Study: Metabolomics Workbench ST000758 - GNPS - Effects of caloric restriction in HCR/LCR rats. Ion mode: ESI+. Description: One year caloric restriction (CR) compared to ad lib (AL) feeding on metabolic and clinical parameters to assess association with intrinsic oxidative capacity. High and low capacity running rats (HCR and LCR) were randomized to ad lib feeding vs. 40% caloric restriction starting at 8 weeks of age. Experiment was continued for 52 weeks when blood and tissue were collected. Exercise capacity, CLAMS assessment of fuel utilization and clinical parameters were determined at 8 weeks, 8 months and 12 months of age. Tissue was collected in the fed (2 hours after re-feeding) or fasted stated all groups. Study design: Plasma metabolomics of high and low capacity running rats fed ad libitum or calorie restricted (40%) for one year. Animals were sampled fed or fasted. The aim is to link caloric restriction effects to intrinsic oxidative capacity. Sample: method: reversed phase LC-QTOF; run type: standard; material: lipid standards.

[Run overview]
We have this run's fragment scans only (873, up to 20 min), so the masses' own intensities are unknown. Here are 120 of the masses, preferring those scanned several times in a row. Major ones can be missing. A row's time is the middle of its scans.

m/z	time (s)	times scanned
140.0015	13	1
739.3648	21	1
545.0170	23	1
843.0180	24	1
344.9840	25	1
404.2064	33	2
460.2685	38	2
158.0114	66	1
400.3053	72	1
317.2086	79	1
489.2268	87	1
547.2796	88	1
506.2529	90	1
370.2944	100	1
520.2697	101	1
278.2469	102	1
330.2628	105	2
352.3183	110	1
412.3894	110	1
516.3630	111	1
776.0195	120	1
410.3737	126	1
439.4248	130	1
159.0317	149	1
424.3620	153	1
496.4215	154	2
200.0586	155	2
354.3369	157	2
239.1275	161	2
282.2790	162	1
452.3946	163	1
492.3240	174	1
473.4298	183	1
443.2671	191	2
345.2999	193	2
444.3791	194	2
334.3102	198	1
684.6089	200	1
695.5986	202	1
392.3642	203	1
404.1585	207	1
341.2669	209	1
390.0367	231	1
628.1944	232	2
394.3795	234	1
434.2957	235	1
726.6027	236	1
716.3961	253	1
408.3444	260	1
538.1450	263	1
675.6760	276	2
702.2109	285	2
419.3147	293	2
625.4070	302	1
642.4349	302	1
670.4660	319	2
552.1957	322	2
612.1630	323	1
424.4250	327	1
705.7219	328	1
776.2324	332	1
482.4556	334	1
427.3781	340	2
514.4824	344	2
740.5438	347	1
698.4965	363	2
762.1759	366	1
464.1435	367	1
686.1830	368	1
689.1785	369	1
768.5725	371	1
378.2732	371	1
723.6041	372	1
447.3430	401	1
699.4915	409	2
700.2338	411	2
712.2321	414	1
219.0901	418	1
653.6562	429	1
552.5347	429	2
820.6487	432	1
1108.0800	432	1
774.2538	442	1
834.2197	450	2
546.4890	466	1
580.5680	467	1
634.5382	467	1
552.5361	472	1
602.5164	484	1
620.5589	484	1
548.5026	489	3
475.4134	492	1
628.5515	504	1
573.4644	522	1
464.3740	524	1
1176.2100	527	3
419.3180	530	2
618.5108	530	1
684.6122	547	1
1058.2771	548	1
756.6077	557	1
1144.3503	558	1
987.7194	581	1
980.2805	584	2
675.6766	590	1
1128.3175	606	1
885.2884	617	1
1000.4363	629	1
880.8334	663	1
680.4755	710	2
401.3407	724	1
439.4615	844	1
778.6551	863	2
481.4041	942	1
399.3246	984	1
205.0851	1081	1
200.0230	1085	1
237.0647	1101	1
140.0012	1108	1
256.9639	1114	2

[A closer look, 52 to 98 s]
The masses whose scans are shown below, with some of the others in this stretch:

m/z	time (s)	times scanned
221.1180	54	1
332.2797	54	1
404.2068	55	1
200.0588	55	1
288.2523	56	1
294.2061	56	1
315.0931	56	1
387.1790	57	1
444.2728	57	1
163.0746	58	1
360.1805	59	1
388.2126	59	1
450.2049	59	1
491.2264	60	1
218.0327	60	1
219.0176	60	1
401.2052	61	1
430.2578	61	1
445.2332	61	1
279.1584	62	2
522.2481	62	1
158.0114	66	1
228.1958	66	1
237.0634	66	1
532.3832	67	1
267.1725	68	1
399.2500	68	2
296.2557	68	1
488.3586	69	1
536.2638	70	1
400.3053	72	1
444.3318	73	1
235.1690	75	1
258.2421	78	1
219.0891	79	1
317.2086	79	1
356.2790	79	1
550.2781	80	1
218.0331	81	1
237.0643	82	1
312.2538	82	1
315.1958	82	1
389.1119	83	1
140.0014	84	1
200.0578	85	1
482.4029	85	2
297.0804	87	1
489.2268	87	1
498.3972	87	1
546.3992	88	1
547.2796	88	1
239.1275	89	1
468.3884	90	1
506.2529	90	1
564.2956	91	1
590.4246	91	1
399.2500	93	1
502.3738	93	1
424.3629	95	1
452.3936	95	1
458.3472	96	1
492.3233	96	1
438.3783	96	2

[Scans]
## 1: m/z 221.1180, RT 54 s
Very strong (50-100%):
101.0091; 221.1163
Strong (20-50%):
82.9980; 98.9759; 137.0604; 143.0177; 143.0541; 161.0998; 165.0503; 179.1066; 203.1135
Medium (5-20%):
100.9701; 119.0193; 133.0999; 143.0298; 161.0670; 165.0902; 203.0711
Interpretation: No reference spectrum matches. No confident formula. Neutral losses: C2H2O to 179.1066.

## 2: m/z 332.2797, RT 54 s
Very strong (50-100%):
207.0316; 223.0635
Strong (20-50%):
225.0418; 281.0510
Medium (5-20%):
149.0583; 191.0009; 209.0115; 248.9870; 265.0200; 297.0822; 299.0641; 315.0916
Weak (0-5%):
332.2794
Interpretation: Likely siloxane background ion. Estimated probability 0.95.

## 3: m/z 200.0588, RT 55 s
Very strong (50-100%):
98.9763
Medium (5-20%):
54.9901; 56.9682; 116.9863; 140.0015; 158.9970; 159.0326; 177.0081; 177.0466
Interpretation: Probably not a sample metabolite as such: calcium adduct ion, CaC7H14NO3+. Estimated probability 0.58.

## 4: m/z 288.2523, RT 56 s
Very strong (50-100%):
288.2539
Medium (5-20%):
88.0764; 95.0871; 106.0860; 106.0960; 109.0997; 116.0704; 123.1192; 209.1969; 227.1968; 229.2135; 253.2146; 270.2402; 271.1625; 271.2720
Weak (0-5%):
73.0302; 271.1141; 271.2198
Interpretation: Tentative composition C16H34NO3+.

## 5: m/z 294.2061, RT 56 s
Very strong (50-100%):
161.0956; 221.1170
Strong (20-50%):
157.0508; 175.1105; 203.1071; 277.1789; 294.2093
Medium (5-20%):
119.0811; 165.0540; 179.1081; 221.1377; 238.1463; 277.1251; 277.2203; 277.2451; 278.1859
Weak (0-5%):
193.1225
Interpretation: Composition C17H28NO3+; not identified further. Estimated probability 1.00.
Annotated peaks: 161.0956 C11H13O+; 165.0540 C9H9O3+; 193.1225 C12H17O2+; 221.1170 C13H17O3+; 277.1789 C17H25O3+; 294.2093 precursor

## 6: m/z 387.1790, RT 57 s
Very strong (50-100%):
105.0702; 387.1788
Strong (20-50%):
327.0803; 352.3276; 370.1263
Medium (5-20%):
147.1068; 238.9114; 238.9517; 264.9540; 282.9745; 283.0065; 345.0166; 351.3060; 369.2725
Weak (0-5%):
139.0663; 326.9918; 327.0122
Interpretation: Tentative composition C22H27O6+. This ion alone may not settle the call.

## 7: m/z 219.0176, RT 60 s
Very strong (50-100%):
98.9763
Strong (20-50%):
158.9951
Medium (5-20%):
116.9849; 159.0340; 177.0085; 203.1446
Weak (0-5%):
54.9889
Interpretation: Likely metal adduct ion. Estimated probability 0.66.

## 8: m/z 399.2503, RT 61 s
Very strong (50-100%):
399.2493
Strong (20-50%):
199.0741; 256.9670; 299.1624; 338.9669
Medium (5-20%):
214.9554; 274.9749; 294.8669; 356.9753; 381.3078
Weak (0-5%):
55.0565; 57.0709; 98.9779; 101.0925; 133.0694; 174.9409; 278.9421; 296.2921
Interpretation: Composition C18H40O7P+; not identified further.

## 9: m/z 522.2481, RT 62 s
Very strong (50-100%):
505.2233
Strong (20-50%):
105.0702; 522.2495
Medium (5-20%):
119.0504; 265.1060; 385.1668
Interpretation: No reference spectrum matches. No confident formula. Neutral losses: NH3 to 505.2233. Low-mass fragments fit 105.0702 C8H9+.

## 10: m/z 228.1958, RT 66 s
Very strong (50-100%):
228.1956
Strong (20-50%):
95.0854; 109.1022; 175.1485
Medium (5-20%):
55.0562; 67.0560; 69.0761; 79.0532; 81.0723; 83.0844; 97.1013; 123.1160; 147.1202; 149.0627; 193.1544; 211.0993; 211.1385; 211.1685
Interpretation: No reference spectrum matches. No confident formula. Neutral losses: NH3 to 211.1685. Low-mass fragments fit 123.1160 C9H15+, 97.1013 C7H13+, 95.0854 C7H11+.

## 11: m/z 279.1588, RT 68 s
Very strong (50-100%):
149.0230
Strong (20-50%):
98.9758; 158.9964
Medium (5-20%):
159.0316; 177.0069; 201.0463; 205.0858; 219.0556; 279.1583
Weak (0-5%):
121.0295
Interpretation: Probably not a sample metabolite as such: calcium adduct ion, CaC10H27N2O4+. Estimated probability 0.73.

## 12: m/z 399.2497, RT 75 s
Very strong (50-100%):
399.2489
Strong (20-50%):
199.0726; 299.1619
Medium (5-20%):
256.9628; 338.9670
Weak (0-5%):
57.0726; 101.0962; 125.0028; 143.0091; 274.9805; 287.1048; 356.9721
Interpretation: [M+H]+ of C18H39O7P: Tri(butoxyethyl)phosphate, CCCCOCCOP(=O)(OCCOCCCC)OCCOCCCC, or an isomer much like it. Estimated probability 0.94. Class: Organic phosphoric acids and derivatives.
Annotated peaks: 101.0962 C6H13O+; 199.0726 C6H16O5P+; 299.1619 C12H28O6P+; 399.2489 precursor
Structure candidates for C18H39O7P [M+H]+, most likely first: Tri(butoxyethyl)phosphate, CCCCOCCOP(=O)(OCCOCCCC)OCCOCCCC (48%); other (52%)

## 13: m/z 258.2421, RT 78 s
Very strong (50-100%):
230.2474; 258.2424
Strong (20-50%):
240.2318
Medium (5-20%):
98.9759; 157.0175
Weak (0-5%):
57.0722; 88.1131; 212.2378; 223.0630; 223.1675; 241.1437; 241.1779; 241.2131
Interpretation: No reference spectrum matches. Formula candidates: C15H32NO2+, score 0.90. The first would be C15H31NO2 as [M+H]+. If C15H32NO2+: assigned ions: 240.2318 C15H30NO+, 230.2474 C14H32NO+, 212.2378 C14H30N+, 88.1131 C5H14N+. Neutral losses: H2O to 240.2318, CO to 230.2474.

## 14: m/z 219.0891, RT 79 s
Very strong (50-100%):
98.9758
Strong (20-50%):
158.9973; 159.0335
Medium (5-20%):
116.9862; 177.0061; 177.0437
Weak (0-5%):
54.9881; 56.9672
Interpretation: Likely metal adduct ion. Estimated probability 0.71.

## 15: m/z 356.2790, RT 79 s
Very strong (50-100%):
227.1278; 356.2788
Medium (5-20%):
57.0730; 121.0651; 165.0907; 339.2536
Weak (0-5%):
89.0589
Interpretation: Composition C20H38NO4+; not identified further. Estimated probability 1.00.
Annotated peaks: 121.0651 C8H9O+; 165.0907 C10H13O2+; 227.1278 C12H19O4+; 339.2536 C20H35O4+; 356.2788 precursor

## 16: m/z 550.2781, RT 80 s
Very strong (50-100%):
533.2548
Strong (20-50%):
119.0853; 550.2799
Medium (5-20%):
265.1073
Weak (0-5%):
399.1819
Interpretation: Tentative composition C32H40NO7+. Estimated probability 0.58.
Annotated peaks: 119.0853 C9H11+; 265.1073 C14H17O5+; 399.1819 C23H27O6+; 533.2548 C32H37O7+; 550.2799 precursor

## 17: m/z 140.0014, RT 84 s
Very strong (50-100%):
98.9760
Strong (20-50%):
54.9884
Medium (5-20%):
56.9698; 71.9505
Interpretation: Likely inorganic or metal-containing ion. Estimated probability 0.80.

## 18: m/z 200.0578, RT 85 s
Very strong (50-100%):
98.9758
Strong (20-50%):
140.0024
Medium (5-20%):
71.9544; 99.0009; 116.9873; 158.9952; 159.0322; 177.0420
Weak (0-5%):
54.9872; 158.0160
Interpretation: Probably not a sample metabolite as such: calcium adduct ion, CaC7H14NO3+. Estimated probability 0.58.

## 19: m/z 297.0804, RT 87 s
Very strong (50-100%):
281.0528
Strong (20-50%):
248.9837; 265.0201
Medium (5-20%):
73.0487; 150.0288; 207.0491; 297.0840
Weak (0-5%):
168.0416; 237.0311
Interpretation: Likely siloxane background ion. Estimated probability 0.95.

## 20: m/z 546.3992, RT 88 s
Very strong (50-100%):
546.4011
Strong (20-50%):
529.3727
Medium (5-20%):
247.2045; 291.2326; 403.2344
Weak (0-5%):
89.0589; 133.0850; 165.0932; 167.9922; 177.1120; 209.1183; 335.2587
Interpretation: Likely formula C29H52O8 ([M+NH4]+, ion C29H56NO8+). Estimated probability 0.98. Class: Benzene and substituted derivatives.
Annotated peaks: 209.1183 C12H17O3+; 247.2045 C17H27O+; 291.2326 C19H31O2+; 403.2344 C20H35O8+; 529.3727 C29H53O8+; 546.4011 precursor
Structure candidates for C29H52O8 [M+NH4]+, most likely first: CCCCCCC(C)(C)c1ccc(OCCOCCOCCOCCOCCOCCOCCO)cc1 (31%); CCCCCCCCCc1ccc(OCCOCCOCCOCCOCCOCCOCCO)cc1 (15%); CCC(C)CCC(CC)c1ccc(OCCOCCOCCOCCOCCOCCOCCO)cc1 (5%); CC(C)CCCCCCc1ccc(OCCOCCOCCOCCOCCOCCOCCO)cc1 (4%); other (45%)

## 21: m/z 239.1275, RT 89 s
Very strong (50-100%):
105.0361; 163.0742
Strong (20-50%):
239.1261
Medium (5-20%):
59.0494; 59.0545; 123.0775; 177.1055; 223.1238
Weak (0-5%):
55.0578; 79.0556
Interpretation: Tentative composition C13H19O4+. The call may need more than this one scan. Estimated probability 0.72.
Annotated peaks: 59.0494 C3H7O+; 163.0742 C10H11O2+; 239.1261 precursor
Structure candidates for C13H18O4 [M+H]+, most likely first: 1-(2-hydroxypropoxy)propan-2-yl benzoate, CC(O)COCC(C)OC(=O)c1ccccc1 (11%); 1-(1-hydroxypropan-2-yloxy)propan-2-yl benzoate, CC(CO)OCC(C)OC(=O)c1ccccc1 (3%); other (86%)

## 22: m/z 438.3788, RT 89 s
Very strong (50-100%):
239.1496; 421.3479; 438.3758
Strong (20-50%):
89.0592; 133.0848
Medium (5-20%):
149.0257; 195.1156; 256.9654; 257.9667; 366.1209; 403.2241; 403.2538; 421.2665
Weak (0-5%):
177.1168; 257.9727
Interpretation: Tentative composition C23H52NO6+. The call may need more than this one scan.

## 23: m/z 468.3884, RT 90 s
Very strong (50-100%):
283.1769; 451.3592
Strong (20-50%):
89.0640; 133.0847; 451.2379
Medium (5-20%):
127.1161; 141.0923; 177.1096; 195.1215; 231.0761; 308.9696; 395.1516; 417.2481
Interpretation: Tentative composition C24H54NO7+. The call may need more than this one scan.

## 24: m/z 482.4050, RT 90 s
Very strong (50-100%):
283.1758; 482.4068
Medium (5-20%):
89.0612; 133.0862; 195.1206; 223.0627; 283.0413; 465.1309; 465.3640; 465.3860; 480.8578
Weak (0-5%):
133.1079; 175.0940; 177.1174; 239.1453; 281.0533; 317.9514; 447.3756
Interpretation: Tentative composition C25H56NO7+. The call may need more than this one scan. Estimated probability 0.59.
Annotated peaks: 283.1758 C12H27O7+; 482.4068 precursor
Structure candidates for C25H52O7 [M+NH4]+, most likely first: CCCCCCCCCCCCCOCCOCCOCCOCCOCCOCCO (11%); CCCCCCCCCCCC(C)OCCOCCOCCOCCOCCOCCO (in silico) (4%); other (85%)

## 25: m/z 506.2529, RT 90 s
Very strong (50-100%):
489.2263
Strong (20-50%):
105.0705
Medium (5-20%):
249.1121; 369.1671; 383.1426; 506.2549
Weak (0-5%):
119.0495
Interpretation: Tentative composition C30H36NO6+. Estimated probability 0.57.
Annotated peaks: 105.0705 C8H9+; 119.0495 C8H7O+; 249.1121 C14H17O4+; 369.1671 C22H25O5+; 489.2263 C30H33O6+; 506.2549 precursor

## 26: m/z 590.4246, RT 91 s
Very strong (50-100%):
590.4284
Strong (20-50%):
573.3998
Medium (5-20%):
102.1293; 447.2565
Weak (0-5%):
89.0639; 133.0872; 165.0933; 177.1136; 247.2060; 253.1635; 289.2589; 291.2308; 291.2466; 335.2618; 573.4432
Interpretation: Tentatively CCCCCCCCCc1ccc(OCCOCCOCCOCCOCCOCCOCCOCCO)cc1 or a related isomer (C31H56O9, [M+NH4]+). Estimated probability 0.52.
Annotated peaks: 247.2060 C17H27O+; 253.1635 C11H25O6+; 291.2308 C19H31O2+; 447.2565 C22H39O9+; 573.3998 C31H57O9+; 590.4284 precursor
Structure candidates for C31H56O9 [M+NH4]+, most likely first: CCCCCCCCCc1ccc(OCCOCCOCCOCCOCCOCCOCCOCCO)cc1 (43%); CCCCCCC(C)(C)c1ccc(OCCOCCOCCOCCOCCOCCOCCOCCO)cc1 (11%); CCCCC(CCCC)c1ccc(OCCOCCOCCOCCOCCOCCOCCOCCO)cc1 (4%); CCC(C)CCC(CC)c1ccc(OCCOCCOCCOCCOCCOCCOCCOCCO)cc1 (4%); other (38%)

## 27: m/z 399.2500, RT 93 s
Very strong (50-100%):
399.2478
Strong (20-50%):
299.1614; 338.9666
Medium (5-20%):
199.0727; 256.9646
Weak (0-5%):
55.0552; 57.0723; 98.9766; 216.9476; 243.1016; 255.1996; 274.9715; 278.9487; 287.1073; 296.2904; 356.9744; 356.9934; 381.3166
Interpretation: Composition C18H40O7P+; not identified further.

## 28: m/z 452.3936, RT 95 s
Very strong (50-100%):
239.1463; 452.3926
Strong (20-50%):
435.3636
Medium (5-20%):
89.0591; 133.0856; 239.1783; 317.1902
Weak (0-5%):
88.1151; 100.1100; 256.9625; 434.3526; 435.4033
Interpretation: Tentative composition C24H54NO6+. The call may need more than this one scan.

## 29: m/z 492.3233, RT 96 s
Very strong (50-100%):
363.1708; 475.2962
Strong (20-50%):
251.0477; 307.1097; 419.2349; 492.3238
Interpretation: Likely formula C28H43O4P ([M+NH4]+, ion C28H47NO4P+). Estimated probability 0.94. Class: Organic phosphoric acids and derivatives.
Annotated peaks: 307.1097 C16H20O4P+; 363.1708 C20H28O4P+; 419.2349 C24H36O4P+; 475.2962 C28H44O4P+; 492.3238 precursor
Structure candidates for C28H43O4P [M+NH4]+, most likely first: bis(2,4-ditert-butylphenyl) hydrogen phosphate, CC(C)(C)c1ccc(OP(=O)(O)Oc2ccc(C(C)(C)C)cc2C(C)(C)C)c(C(C)(C)C)c1 (43%); other (57%)

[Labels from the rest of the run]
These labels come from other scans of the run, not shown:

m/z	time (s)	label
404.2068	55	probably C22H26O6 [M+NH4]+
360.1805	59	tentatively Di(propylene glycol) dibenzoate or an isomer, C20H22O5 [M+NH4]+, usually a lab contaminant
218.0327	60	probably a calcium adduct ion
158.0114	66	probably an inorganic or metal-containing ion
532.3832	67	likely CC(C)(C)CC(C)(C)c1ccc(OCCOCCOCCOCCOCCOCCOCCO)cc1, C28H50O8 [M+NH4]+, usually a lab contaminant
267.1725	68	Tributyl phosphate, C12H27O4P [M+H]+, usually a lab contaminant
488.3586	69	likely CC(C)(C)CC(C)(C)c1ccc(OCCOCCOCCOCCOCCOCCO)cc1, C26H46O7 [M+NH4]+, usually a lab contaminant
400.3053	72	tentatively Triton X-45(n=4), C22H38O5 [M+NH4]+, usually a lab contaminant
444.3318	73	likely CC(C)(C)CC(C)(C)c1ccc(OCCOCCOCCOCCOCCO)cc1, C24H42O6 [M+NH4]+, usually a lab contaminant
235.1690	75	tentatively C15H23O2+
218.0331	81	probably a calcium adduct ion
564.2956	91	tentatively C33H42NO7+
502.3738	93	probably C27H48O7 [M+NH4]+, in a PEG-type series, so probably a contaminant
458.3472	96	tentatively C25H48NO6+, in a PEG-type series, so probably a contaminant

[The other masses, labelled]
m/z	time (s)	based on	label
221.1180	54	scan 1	not assigned
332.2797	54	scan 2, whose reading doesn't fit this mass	not assigned
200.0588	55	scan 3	probably a calcium adduct ion
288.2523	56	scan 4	tentatively C16H34NO3+
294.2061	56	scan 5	C17H28NO3+
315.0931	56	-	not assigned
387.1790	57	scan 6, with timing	probably [M+H]+ of the molecule that gives 404.2068 (C22H26O6)
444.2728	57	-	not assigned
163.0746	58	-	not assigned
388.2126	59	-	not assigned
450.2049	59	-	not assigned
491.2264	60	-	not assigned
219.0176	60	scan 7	probably a metal adduct ion
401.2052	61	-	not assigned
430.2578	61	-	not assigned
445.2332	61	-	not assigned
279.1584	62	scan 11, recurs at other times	probably a calcium adduct ion (perhaps background, or a peak's tail)
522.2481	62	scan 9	not assigned
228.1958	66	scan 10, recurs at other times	not assigned (perhaps background, or a peak's tail)
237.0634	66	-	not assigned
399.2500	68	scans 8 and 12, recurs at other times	Tri(butoxyethyl)phosphate or an isomer, C18H39O7P [M+H]+, usually a lab contaminant (perhaps background, or a peak's tail)
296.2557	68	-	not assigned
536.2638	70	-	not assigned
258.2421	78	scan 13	not assigned
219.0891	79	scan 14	probably a metal adduct ion
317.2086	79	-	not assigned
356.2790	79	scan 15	C20H38NO4+, in a PEG-type series, so probably a contaminant
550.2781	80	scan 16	tentatively C32H40NO7+
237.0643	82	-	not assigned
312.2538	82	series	probably an ethoxylated polymer, one of a series with steps of C2H4O
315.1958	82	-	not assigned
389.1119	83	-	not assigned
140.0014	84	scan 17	probably an inorganic or metal-containing ion
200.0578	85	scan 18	probably a calcium adduct ion
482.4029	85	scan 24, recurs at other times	tentatively C25H56NO7+ (perhaps background, or a peak's tail)
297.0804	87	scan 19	probably a siloxane background ion
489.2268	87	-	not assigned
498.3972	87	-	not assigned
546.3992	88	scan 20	probably C29H52O8 [M+NH4]+, in a PEG-type series, so probably a contaminant
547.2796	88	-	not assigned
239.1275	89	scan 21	tentatively C13H19O4+
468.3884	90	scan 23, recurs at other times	tentatively C24H54NO7+ (perhaps background, or a peak's tail)
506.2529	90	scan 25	tentatively C30H36NO6+
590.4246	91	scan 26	tentatively CCCCCCCCCc1ccc(OCCOCCOCCOCCOCCOCCOCCOCCO)cc1 or an isomer, C31H56O9 [M+NH4]+, usually a lab contaminant
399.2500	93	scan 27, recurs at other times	probably C18H40O7P+ (perhaps background, or a peak's tail)
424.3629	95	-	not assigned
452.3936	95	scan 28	tentatively C24H54NO6+
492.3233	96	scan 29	probably C28H43O4P [M+NH4]+
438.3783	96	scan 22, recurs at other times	tentatively C23H52NO6+ (perhaps background, or a peak's tail)

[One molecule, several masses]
- At 55 s, 2 masses probably come from one molecule, C22H26O6: 404.2068 [M+NH4]+ and 387.1790 [M+H]+.